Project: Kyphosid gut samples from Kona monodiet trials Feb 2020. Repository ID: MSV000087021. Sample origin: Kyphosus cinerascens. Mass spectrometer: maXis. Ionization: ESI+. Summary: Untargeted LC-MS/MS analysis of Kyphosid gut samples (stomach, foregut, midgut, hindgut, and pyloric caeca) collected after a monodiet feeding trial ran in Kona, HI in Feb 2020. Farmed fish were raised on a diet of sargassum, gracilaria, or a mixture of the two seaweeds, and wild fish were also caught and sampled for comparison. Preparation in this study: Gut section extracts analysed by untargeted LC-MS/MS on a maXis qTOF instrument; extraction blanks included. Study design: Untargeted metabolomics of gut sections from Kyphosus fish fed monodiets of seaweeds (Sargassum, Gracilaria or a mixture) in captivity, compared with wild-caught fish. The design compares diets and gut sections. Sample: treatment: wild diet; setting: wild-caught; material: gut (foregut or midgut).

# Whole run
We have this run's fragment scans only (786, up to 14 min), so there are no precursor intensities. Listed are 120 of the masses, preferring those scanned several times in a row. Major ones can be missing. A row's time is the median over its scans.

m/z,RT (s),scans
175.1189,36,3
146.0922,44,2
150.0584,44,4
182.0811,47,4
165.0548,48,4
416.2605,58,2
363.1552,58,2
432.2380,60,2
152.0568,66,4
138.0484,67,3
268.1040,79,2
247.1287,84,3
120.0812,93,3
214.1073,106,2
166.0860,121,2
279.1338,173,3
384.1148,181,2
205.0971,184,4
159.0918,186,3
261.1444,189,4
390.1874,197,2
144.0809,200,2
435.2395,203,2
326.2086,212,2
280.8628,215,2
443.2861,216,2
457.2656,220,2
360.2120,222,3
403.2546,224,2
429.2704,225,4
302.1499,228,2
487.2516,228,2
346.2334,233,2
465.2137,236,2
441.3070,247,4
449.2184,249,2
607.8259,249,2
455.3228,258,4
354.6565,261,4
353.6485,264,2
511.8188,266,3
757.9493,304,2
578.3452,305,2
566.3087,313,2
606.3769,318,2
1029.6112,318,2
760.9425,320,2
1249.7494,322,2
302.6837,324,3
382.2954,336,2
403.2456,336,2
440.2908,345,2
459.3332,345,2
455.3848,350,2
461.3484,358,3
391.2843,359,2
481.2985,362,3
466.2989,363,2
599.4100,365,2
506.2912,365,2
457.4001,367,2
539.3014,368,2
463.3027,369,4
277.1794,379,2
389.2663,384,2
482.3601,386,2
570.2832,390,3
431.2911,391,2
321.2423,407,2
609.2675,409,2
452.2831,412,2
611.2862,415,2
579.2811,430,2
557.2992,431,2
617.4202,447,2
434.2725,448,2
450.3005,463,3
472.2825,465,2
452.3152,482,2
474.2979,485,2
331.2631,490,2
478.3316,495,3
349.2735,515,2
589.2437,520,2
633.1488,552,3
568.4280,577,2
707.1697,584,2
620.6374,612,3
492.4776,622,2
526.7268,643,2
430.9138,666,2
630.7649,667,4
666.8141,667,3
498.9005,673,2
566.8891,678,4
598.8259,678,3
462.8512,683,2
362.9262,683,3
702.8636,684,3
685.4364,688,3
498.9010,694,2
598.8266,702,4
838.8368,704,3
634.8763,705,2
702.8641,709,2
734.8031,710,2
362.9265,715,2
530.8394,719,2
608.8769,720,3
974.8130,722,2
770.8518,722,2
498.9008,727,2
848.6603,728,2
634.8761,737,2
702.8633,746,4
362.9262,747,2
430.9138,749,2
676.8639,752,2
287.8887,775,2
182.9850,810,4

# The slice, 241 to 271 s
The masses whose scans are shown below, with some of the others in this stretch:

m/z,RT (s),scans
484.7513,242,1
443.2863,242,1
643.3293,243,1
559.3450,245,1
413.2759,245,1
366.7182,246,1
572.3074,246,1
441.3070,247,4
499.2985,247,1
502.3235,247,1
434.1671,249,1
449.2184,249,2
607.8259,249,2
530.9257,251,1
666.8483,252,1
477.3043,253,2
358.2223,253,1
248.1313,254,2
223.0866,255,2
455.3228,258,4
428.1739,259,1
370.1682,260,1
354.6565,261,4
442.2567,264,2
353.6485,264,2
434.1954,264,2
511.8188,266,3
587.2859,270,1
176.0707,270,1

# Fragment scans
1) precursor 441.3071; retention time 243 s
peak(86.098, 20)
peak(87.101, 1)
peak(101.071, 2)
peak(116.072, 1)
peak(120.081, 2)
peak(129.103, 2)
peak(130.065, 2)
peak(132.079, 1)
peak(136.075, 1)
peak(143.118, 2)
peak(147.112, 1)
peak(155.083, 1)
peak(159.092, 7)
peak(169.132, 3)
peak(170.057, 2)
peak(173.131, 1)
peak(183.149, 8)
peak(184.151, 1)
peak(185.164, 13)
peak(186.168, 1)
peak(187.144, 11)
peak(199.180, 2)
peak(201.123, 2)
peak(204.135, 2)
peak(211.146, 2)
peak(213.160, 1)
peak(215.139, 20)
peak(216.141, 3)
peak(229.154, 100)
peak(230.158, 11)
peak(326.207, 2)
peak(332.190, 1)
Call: Likely formula C22H40N4O5 ([M+H]+, ion C22H41N4O5+). Confidence 0.98.
Assigned peaks:
- 159.092 C10H11N2+
- 183.149 C10H19N2O+
- 187.144 C9H19N2O2+
- 215.139 C10H19N2O3+
- 229.154 C11H21N2O3+

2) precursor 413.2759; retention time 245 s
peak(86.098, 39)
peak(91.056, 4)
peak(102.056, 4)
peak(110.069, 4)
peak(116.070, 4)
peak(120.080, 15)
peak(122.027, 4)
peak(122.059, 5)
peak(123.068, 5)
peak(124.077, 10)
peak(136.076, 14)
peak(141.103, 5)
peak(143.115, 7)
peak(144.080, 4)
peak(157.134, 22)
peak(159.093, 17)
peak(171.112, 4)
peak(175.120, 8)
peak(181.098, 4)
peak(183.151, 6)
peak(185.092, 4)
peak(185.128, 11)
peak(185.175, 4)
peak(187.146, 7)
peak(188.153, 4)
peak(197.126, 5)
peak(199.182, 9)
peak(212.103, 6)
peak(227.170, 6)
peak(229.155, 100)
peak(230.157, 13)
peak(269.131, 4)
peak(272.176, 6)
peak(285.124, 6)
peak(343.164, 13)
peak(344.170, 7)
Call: Likely formula C20H36N4O5 ([M+H]+, ion C20H37N4O5+). Confidence 0.92. Class: Polypeptides. This scan alone may not settle the call.
Assigned peaks:
- 102.056 C4H8NO2+
- 116.070 C5H10NO2+
- 120.080 C8H10N+
- 123.068 C5H7N4+
- 136.076 C8H10NO+
- 141.103 C7H13N2O+
- 157.134 C8H17N2O+
- 159.093 C10H11N2+
- 185.128 C9H17N2O2+
- 212.103 C9H14N3O3+
- 229.155 C11H21N2O3+

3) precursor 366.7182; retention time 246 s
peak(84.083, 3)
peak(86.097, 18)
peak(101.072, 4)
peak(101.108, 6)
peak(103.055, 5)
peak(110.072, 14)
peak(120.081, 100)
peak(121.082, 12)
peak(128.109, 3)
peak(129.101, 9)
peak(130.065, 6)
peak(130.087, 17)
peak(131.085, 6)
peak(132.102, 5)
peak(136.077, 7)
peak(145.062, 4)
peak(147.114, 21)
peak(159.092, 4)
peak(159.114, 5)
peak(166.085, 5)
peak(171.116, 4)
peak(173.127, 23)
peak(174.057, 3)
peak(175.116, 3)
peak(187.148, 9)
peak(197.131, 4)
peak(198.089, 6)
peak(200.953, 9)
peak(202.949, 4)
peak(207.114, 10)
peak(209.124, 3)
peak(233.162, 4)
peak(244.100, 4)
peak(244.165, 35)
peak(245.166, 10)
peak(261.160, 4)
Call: By mass alone: 147.114 C6H15N2O2+, 136.077 C8H10NO+, 131.085 C10H11+, 120.081 C8H10N+, 110.072 C5H8N3+, 86.097 C5H12N+. Often a marker: 120.081 (phenylalanine immonium), 86.097 (leucine or isoleucine immonium); isomers are possible. Formula: undetermined. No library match.

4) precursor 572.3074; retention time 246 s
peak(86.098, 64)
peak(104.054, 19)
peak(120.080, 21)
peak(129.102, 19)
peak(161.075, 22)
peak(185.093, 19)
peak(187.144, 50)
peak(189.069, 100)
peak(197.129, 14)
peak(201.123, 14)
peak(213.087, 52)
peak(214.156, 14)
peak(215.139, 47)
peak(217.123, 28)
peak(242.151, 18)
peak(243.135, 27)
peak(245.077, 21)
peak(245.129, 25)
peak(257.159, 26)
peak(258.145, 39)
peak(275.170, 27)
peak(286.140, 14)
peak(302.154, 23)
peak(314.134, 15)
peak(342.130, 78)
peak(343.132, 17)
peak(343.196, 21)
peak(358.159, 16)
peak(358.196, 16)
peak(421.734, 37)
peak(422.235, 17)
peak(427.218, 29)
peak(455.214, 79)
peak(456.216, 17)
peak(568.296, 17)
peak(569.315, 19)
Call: By mass alone: 129.102 C6H13N2O+. Formula: undetermined. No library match.

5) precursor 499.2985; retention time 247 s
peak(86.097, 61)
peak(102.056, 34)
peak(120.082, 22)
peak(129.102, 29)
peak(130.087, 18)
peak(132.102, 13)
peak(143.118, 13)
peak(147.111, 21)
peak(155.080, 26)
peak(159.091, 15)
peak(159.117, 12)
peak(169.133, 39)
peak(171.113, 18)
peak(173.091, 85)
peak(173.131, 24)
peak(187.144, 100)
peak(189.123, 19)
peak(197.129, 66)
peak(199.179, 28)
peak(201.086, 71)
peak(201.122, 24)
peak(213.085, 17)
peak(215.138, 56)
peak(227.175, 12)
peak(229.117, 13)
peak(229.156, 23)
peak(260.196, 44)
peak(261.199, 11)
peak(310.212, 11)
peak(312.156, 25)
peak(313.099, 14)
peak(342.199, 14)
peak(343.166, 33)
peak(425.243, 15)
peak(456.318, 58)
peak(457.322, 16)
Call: By mass alone: 143.118 C7H15N2O+, 129.102 C6H13N2O+, 120.082 C8H10N+. Often a marker: 120.082 (phenylalanine immonium); isomers are possible. Formula: undetermined. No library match.

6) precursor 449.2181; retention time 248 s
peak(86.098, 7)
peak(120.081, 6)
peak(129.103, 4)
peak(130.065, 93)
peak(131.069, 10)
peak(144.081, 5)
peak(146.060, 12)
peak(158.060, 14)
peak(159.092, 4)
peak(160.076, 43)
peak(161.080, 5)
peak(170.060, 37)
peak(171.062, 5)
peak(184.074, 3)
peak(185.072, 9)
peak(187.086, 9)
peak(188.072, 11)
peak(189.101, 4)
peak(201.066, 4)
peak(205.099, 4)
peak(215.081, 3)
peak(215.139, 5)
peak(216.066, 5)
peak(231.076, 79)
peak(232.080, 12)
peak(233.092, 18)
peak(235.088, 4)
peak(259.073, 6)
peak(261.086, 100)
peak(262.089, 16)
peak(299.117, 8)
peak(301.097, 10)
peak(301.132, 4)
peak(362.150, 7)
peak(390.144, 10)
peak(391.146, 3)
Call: Tentative composition C25H29N4O4+. Confidence 0.58.
Chance of each structure for C25H28N4O4 [M+H]+:
- 17% C[N+](C)(C)C(Cc1c[nH]c2c(O)cccc12)C(=O)NC(Cc1c[nH]c2ccccc12)C(=O)[O-]
- 6% C[N+](C)(C)C(Cc1c[nH]c2c(O)cccc12)C(=O)NC(Cc1cc2ccccc2[nH]1)C(=O)[O-]
- 77% not listed
Assigned peaks:
- 86.098 C5H12N+
- 120.081 C8H10N+
- 130.065 C9H8N+
- 144.081 C10H10N+
- 146.060 C9H8NO+
- 158.060 C10H8NO+
- 159.092 C10H11N2+
- 160.076 C10H10NO+
- 170.060 C11H8NO+
- 185.072 C11H9N2O+
- 187.086 C11H11N2O+
- 188.072 C11H10NO2+
- 215.139 C10H19N2O3+
- 216.066 C12H10NO3+
- 231.076 C12H11N2O3+
- 259.073 C13H11N2O4+
- 362.150 C21H20N3O3+ (C4H9NO lost)

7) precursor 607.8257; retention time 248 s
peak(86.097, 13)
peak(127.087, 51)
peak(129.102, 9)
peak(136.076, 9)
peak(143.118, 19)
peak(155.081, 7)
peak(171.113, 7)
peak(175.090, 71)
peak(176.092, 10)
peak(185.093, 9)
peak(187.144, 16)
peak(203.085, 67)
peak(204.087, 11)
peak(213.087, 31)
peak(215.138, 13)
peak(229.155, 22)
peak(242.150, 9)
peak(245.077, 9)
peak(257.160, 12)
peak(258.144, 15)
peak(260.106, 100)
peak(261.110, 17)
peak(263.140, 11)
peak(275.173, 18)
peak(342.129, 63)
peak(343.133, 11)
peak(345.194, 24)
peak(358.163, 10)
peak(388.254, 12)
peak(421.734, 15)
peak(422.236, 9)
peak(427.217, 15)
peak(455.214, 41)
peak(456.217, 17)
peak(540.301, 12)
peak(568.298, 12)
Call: By mass alone: 155.081 C7H11N2O2+, 143.118 C7H15N2O+, 136.076 C8H10NO+, 129.102 C6H13N2O+, 127.087 C6H11N2O+. Formula: undetermined. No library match.

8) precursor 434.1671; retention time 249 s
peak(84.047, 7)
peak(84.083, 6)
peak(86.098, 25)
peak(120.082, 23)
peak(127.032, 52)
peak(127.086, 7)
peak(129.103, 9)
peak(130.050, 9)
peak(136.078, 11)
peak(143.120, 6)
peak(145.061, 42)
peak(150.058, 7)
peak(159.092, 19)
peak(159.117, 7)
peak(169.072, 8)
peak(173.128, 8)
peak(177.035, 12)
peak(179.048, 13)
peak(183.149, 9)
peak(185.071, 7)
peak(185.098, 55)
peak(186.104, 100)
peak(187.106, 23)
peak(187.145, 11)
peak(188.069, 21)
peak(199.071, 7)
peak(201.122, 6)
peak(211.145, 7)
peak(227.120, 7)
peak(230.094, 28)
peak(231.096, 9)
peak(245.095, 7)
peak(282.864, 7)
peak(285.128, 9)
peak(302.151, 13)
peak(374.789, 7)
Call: By mass alone: 159.117 C12H15+, 159.092 C10H11N2+, 145.061 C5H9N2O3+, 130.050 C5H8NO3+, 129.103 C6H13N2O+. Often a marker: 159.092 (tryptophan immonium); isomers are possible. Formula: undetermined. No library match.

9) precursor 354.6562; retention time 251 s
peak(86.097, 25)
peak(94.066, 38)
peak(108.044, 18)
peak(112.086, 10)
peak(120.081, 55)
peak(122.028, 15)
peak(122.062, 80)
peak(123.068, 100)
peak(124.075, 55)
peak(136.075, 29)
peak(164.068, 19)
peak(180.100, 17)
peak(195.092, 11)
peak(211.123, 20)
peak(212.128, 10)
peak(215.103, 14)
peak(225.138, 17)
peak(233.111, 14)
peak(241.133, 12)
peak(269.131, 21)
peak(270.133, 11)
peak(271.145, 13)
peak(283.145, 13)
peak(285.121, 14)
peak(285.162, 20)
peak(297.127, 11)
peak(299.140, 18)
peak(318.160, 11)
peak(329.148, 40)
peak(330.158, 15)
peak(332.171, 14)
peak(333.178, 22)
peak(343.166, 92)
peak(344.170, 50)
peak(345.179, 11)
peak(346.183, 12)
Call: By mass alone: 124.075 C7H10NO+, 120.081 C8H10N+, 108.044 C6H6NO+. Often a marker: 120.081 (phenylalanine immonium); isomers are possible. Formula: undetermined. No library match.

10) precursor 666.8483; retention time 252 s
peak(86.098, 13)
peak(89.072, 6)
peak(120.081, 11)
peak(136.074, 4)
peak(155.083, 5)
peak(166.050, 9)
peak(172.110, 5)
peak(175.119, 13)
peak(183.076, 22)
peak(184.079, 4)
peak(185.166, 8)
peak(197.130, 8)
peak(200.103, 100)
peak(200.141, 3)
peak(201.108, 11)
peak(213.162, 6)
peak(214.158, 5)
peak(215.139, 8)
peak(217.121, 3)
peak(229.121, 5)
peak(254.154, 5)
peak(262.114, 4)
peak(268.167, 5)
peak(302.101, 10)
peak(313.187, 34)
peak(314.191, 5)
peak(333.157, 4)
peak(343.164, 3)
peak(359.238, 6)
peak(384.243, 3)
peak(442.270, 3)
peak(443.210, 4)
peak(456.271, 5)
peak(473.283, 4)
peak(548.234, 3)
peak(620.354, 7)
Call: By mass alone: 166.050 C8H8NO3+, 120.081 C8H10N+, 89.072 C3H9N2O+. Formula: undetermined. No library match.

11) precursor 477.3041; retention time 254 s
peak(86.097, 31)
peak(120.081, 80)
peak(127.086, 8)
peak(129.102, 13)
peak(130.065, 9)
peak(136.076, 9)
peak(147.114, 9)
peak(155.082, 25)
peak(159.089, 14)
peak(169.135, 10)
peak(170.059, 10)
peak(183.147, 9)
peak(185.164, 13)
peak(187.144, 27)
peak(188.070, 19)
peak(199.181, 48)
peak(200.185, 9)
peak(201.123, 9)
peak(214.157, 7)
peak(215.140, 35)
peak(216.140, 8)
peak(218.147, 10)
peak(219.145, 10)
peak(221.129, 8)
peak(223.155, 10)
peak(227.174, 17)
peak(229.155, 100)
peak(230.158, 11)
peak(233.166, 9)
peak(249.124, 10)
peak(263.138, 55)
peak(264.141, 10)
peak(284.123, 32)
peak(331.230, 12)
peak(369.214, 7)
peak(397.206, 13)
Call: Likely formula C23H42N4O5 ([M+Na]+, ion C23H42N4NaO5+). Confidence 0.88. Class: Polypeptides. Another ion of the same compound would help confirm this.
Assigned peaks:
- 86.097 C5H12N+
- 120.081 C8H10N+
- 127.086 C6H11N2O+
- 129.102 C6H13N2O+
- 130.065 C9H8N+
- 136.076 C8H10NO+
- 147.114 C6H15N2O2+
- 155.082 C7H11N2O2+
- 159.089 C5H11N4O2+
- 169.135 C9H17N2O+
- 170.059 C9H9NNaO+
- 183.147 C8H20N2NaO+
- 187.144 C9H19N2O2+
- 199.181 C11H23N2O+
- 214.157 C13H21NNa+
- 215.140 C10H19N2O3+
- 216.140 C14H18NO+
- 221.129 C12H17N2O2+
- 227.174 C10H24N2NaO2+
- 229.155 C11H21N2O3+
- 233.166 C14H21N2O+
- 249.124 C13H17N2O3+
- 263.138 C12H20N2NaO3+
- 284.123 C10H19N3NaO5+
- 369.214 C17H29N4O5+

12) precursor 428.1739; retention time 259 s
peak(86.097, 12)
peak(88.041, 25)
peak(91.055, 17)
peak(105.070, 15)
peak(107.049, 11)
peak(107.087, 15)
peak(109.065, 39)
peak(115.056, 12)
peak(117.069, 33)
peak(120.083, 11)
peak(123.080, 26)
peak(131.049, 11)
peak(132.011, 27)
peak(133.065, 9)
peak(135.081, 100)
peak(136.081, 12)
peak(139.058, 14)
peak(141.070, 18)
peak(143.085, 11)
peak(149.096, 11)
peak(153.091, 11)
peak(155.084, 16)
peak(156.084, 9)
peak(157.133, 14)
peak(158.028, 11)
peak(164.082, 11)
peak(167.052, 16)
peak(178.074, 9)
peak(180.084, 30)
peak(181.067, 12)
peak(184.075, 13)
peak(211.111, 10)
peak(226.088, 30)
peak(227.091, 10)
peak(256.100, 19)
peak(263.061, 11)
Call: By mass alone: 149.096 C10H13O+, 141.070 C11H9+, 135.081 C9H11O+, 133.065 C9H9O+, 123.080 C8H11O+, 109.065 C7H9O+, 107.049 C7H7O+, 105.070 C8H9+, 91.055 C7H7+, 86.097 C5H12N+. Often a marker: 91.055 (benzyl or tropylium); isomers are possible. Formula: undetermined. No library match.

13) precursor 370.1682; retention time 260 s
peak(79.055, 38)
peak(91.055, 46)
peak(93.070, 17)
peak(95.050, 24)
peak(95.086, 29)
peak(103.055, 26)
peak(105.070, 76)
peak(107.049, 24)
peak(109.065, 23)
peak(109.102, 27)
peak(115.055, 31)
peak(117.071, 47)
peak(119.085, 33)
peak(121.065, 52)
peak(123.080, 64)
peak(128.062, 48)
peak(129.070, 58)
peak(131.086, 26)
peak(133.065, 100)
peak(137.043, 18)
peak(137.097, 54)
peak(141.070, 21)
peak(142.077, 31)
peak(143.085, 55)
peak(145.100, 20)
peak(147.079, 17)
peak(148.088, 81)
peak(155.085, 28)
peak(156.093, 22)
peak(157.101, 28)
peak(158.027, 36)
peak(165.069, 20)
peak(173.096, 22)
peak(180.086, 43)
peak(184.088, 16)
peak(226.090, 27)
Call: Tentative composition C18H28NO5S+. Confidence 0.74.
Assigned peaks:
- 79.055 C6H7+
- 91.055 C7H7+
- 93.070 C7H9+
- 95.050 C6H7O+
- 95.086 C7H11+
- 103.055 C8H7+
- 105.070 C8H9+
- 107.049 C7H7O+
- 109.065 C7H9O+
- 109.102 C8H13+
- 115.055 C9H7+
- 117.071 C9H9+
- 119.085 C9H11+
- 121.065 C8H9O+
- 123.080 C8H11O+
- 128.062 C10H8+•
- 129.070 C10H9+
- 131.086 C10H11+
- 133.065 C9H9O+
- 137.043 C8H9S+
- 137.097 C9H13O+
- 141.070 C11H9+
- 142.077 C11H10+•
- 143.085 C11H11+
- 148.088 C10H12O+•
- 155.085 C12H11+
- 156.093 C12H12+•
- 157.101 C12H13+
- 158.027 C6H8NO2S+
- 173.096 C12H13O+
- 184.088 C13H12O+•
- 226.090 C11H16NO2S+

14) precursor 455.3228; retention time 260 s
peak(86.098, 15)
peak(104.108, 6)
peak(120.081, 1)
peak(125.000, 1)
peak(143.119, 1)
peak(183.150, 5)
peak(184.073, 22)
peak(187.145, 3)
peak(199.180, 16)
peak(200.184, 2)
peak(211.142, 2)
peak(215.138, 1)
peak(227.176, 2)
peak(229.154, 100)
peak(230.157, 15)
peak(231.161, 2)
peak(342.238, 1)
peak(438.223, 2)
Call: Appears at about the same time as scan 11, and the two masses fit one molecule, C23H42N4O5, as [M+Na]+ there and [M+H]+ here. So this ion is probably C23H43N4O5+.
Assigned peaks:
- 86.098 C5H12N+
- 104.108 C5H14NO+
- 183.150 C10H19N2O+
- 199.180 C11H23N2O+
- 229.154 C11H21N2O3+

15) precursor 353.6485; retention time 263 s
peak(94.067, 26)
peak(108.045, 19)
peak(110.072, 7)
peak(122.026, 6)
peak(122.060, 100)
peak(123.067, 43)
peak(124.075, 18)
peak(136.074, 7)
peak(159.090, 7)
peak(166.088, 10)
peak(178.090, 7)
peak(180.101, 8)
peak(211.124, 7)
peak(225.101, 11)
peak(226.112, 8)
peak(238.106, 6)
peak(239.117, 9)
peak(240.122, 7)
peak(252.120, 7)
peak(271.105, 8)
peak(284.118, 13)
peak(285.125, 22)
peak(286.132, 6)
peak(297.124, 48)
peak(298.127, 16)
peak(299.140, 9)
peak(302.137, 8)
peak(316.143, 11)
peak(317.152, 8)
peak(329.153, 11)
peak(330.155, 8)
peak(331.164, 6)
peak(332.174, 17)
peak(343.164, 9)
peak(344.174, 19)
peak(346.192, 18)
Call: By mass alone: 123.067 C5H7N4+, 108.045 C6H6NO+. Formula: undetermined. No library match.

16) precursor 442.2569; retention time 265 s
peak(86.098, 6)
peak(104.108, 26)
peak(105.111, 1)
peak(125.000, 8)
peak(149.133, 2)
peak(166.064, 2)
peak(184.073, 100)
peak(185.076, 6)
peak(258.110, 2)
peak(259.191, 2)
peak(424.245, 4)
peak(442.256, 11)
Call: Tentatively the lipid LPC 11:0;O (C19H40NO8P, [M+H]+). Confidence 0.62.
Assigned peaks:
- 86.098 C5H12N+
- 104.108 C5H14NO+
- 125.000 C2H6O4P+
- 184.073 C5H15NO4P+
- 442.256 precursor

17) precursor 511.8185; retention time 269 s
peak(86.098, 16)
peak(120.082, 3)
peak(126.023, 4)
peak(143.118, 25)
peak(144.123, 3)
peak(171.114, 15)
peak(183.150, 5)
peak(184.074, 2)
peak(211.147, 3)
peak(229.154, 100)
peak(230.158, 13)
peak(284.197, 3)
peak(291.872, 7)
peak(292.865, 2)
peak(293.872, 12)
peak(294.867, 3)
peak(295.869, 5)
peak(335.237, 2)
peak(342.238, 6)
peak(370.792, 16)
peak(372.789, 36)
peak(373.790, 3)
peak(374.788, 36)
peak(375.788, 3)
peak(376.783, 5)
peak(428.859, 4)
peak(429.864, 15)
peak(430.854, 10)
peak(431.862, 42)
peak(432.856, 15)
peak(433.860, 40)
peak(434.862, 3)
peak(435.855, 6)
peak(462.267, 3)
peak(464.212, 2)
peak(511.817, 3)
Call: Likely inorganic or metal-containing ion. Confidence 0.80.

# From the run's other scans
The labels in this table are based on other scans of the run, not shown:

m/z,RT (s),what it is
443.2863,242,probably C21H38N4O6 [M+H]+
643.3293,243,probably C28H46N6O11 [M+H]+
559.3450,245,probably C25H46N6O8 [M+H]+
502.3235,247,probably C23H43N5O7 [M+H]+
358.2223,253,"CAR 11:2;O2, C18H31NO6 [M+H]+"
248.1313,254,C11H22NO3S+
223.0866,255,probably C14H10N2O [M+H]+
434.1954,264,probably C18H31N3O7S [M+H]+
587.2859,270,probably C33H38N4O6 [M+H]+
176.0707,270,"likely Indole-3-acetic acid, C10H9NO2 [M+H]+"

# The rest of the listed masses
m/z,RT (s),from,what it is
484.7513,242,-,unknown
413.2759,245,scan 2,probably C20H36N4O5 [M+H]+
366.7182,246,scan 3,unknown
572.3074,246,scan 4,unknown
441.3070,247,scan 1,probably C22H40N4O5 [M+H]+
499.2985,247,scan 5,unknown
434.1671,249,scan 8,unknown
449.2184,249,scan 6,tentatively C25H29N4O4+
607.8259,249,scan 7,unknown
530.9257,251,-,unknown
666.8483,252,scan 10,unknown
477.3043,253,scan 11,probably C23H42N4O5 [M+Na]+
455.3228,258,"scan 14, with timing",probably [M+H]+ of the molecule that gives 477.3043 (C23H42N4O5)
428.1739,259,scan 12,unknown
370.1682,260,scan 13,tentatively C18H28NO5S+
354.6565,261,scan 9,unknown
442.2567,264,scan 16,"tentatively LPC 11:0;O, C19H40NO8P [M+H]+"
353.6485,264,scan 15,unknown
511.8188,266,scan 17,probably an inorganic or metal-containing ion

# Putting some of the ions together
- At 253 s, 2 masses probably come from one molecule, C23H42N4O5: 477.3043 [M+Na]+ and 455.3228 [M+H]+.